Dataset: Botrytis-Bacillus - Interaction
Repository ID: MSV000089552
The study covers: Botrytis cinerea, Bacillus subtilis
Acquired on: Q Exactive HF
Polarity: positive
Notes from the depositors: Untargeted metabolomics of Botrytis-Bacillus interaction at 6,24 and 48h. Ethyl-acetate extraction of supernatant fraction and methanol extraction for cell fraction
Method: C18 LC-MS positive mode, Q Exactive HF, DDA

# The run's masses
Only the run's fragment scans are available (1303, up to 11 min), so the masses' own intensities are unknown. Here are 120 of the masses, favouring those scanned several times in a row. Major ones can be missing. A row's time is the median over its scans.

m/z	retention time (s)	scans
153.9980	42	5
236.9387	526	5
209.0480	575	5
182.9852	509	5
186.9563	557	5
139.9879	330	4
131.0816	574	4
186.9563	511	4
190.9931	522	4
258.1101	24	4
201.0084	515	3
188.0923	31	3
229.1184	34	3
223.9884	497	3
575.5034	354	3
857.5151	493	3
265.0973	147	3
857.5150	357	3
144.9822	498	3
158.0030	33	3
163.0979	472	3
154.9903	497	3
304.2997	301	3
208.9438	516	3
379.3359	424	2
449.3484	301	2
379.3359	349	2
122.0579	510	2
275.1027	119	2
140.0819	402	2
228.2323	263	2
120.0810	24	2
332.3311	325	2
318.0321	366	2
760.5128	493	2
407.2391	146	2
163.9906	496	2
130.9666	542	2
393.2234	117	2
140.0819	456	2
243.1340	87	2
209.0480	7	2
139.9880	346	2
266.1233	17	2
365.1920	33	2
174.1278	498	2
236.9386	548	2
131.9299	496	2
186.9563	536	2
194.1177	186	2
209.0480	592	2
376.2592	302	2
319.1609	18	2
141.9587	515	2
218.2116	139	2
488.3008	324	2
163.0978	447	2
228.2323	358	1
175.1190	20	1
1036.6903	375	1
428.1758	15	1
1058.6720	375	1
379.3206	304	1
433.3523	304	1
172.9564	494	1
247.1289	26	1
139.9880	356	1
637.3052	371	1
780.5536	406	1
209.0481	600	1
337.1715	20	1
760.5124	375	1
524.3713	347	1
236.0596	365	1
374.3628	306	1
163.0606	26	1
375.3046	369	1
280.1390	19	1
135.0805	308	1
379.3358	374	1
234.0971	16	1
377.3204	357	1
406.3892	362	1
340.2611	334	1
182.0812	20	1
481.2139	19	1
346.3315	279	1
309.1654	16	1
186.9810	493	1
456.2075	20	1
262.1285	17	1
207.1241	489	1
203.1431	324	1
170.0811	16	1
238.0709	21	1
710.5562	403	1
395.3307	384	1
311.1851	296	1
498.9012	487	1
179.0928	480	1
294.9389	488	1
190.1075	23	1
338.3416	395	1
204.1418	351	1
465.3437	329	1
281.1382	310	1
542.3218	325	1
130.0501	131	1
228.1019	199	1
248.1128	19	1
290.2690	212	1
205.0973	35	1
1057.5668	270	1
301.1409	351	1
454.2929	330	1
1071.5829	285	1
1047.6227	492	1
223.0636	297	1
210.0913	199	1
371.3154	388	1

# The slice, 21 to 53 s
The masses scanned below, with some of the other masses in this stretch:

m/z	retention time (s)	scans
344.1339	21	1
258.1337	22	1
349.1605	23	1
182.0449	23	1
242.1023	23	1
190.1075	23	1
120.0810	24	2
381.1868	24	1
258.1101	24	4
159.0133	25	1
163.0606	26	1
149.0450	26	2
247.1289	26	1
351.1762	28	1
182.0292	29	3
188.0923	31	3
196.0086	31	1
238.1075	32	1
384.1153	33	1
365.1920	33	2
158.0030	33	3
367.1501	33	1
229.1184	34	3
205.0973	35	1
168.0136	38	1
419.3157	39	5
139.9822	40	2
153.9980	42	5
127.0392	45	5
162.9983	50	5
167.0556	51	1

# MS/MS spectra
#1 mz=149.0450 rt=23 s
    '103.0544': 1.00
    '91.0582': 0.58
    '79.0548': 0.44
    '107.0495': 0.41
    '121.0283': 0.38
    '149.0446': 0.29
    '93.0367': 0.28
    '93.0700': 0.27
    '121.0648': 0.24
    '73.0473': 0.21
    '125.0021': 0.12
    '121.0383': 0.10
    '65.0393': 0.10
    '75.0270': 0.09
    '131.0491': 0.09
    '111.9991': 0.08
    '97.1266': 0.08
Fragments with one fitting formula: 79.0548 C6H7+. No confident formula. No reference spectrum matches.

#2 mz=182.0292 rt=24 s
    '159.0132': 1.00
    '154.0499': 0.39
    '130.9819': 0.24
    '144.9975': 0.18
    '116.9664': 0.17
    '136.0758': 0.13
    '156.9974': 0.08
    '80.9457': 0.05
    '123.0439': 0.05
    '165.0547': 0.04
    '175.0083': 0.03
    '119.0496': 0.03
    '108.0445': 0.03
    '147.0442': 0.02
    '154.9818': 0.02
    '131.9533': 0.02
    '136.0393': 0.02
Reads as inorganic or metal-containing ion. A better scan would help confirm this.

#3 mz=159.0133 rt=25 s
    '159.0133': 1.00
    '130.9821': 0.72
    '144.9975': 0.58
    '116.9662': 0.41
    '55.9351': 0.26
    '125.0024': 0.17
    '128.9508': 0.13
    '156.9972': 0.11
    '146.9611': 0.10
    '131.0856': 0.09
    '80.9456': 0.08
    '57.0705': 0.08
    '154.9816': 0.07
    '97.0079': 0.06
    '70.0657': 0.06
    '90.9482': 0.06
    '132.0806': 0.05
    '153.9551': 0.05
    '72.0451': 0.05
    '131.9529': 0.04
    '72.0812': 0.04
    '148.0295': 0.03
Reads as inorganic or metal-containing ion.

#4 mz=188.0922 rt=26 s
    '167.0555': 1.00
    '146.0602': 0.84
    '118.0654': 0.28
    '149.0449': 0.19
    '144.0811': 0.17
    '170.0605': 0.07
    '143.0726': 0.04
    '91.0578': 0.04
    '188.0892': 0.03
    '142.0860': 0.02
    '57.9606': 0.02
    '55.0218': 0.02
Reads as siloxane background ion.

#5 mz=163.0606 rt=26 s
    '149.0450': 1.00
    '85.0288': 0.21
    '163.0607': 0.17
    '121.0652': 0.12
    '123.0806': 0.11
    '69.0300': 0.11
Ion formula probably C6H11O5+.
Peak assignments:
85.0288 C4H5O2+ (C2H6O3 lost)
149.0450 C5H9O5+ (CH2 lost)
163.0607 C6H11O5+ precursor

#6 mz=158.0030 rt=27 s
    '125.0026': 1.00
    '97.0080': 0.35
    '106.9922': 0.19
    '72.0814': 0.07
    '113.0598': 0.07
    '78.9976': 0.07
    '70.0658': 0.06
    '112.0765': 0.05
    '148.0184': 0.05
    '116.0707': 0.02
No confident formula. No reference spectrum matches.

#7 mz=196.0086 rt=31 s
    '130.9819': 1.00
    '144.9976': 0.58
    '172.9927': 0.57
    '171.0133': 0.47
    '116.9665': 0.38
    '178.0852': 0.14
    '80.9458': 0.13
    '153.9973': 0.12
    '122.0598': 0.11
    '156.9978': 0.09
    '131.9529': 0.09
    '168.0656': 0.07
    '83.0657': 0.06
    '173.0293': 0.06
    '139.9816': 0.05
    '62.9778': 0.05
Losses from the precursor: C2H2O to 153.9973. No confident formula. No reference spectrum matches.

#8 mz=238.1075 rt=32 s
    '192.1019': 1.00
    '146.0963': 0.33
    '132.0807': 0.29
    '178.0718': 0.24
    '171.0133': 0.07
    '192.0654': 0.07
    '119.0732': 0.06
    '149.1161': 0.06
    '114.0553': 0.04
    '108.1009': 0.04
[M+H]+ of C12H15NO4; a weak lead is 1-carboxyethylphenylalanine, CC(NC(Cc1ccccc1)C(=O)O)C(=O)O or something close to it. Likely class: Carboxylic acids and derivatives.
Ranked candidates for C12H15NO4 [M+H]+:
1-carboxyethylphenylalanine, CC(NC(Cc1ccccc1)C(=O)O)C(=O)O, p=0.28
something else, p=0.72
Peak assignments:
114.0553 C5H8NO2+ (C7H8O2 lost)
132.0807 C9H10N+ (C3H6O4 lost)
146.0963 C10H12N+ (C2H4O4 lost)
192.0654 C10H10NO3+ (C2H6O lost)
192.1019 C11H14NO2+ (CH2O2 lost)

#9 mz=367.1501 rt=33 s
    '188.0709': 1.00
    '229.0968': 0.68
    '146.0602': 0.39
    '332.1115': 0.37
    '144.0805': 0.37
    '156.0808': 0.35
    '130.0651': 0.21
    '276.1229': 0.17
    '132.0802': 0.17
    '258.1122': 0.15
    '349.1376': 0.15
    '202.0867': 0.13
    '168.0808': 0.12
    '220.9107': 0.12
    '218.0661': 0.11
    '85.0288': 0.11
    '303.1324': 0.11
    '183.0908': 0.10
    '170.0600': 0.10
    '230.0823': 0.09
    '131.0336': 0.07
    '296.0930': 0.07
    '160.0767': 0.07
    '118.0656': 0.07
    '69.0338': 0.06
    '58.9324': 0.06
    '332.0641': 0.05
Likely 1-beta-D-Glucopyranosyl-L-tryptophan, NC(Cc1cn(C2OC(CO)C(O)C(O)C2O)c2ccccc12)C(=O)O or a close isomer (C17H22N2O7, [M+H]+).
Peak assignments:
69.0338 C4H5O+
85.0288 C4H5O2+
118.0656 C8H8N+
130.0651 C9H8N+
131.0336 C5H7O4+
132.0802 C9H10N+
144.0805 C10H10N+
146.0602 C9H8NO+
156.0808 C11H10N+
160.0767 C10H10NO+
168.0808 C12H10N+ (C5H13NO7 lost)
170.0600 C11H8NO+ (C6H15NO6 lost)
188.0709 C11H10NO2+ (C6H13NO5 lost)
202.0867 C12H12NO2+ (C5H11NO5 lost)
218.0661 C8H12NO6+ (C9H11NO lost)
229.0968 C13H13N2O2+ (C4H10O5 lost)
230.0823 C13H12NO3+ (C4H11NO4 lost)
258.1122 C15H16NO3+ (C2H7NO4 lost)
276.1229 C15H18NO4+ (C2H5NO3 lost)
296.0930 C17H14NO4+
303.1324 C13H21NO7+•

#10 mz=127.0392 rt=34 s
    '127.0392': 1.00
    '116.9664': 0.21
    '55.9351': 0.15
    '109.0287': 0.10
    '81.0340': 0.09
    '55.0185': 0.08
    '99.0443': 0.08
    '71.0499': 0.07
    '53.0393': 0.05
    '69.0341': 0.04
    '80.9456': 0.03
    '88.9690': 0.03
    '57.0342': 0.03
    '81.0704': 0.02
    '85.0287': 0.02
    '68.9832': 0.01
Ion formula C6H7O3+; adduct and structure open. Likely class: Pyrans.
Peak assignments:
53.0393 C4H5+ (C2H2O3 lost)
55.0185 C3H3O+ (C3H4O2 lost)
57.0342 C3H5O+ (C3H2O2 lost)
69.0341 C4H5O+ (C2H2O2 lost)
71.0499 C4H7O+ (C2O2 lost)
81.0340 C5H5O+ (CH2O2 lost)
85.0287 C4H5O2+ (C2H2O lost)
99.0443 C5H7O2+ (CO lost)
109.0287 C6H5O2+ (H2O lost)
127.0392 C6H7O3+ precursor

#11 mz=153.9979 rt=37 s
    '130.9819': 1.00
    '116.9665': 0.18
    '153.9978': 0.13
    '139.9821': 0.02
Reads as inorganic or metal-containing ion.

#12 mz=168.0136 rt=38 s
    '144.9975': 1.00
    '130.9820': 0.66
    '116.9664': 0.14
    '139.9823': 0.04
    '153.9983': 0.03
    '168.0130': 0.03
Reads as inorganic or metal-containing ion. A better scan would help confirm this.

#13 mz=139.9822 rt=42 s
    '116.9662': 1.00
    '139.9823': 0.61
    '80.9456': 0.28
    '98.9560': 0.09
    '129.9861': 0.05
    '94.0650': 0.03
Reads as inorganic or metal-containing ion.

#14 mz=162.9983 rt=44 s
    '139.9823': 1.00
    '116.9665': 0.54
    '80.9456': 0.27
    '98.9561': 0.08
Reads as inorganic or metal-containing ion.

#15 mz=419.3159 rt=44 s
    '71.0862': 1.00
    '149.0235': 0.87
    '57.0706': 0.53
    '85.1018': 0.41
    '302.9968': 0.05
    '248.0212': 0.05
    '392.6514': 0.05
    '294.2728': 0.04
Ion C26H43O4+, likely [M+H]+ of C26H42O4; structure open. Likely class: Benzene and substituted derivatives.
Peak assignments:
57.0706 C4H9+
71.0862 C5H11+
85.1018 C6H13+
149.0235 C8H5O3+

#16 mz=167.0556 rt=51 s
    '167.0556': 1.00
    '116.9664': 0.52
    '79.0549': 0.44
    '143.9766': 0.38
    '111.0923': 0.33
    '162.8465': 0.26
Reads as inorganic or metal-containing ion. A better scan would help confirm this.

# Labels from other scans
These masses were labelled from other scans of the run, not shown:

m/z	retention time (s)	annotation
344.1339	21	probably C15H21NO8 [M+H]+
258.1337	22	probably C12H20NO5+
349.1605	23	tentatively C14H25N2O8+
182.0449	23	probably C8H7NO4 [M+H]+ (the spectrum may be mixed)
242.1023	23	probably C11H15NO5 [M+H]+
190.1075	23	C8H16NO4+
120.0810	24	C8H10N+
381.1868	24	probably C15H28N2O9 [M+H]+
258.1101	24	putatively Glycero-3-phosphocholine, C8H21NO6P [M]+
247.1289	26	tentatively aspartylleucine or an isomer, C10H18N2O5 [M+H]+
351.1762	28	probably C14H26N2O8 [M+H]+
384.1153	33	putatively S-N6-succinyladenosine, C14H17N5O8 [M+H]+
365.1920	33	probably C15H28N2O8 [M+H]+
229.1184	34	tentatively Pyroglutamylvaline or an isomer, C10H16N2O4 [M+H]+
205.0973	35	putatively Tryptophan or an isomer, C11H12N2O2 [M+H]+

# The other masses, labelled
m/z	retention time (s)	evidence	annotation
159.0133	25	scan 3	probably an inorganic or metal-containing ion
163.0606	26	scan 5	tentatively C6H11O5+
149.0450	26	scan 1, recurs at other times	unknown (perhaps background, or a peak's tail)
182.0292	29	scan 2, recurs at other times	probably an inorganic or metal-containing ion (perhaps background, or a peak's tail)
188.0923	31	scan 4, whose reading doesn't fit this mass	unknown
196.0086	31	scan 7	unknown
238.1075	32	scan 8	tentatively 1-carboxyethylphenylalanine or an isomer, C12H15NO4 [M+H]+
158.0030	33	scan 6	unknown
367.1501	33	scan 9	likely 1-beta-D-Glucopyranosyl-L-tryptophan or an isomer, C17H22N2O7 [M+H]+
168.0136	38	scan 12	probably an inorganic or metal-containing ion
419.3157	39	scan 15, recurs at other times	probably C26H42O4 [M+H]+ (perhaps background, or a peak's tail)
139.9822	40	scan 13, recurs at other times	probably an inorganic or metal-containing ion (perhaps background, or a peak's tail)
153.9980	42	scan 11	probably an inorganic or metal-containing ion
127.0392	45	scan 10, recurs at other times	C6H7O3+ (perhaps background, or a peak's tail)
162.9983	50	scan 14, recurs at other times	probably an inorganic or metal-containing ion (perhaps background, or a peak's tail)
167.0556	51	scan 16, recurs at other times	probably an inorganic or metal-containing ion (perhaps background, or a peak's tail)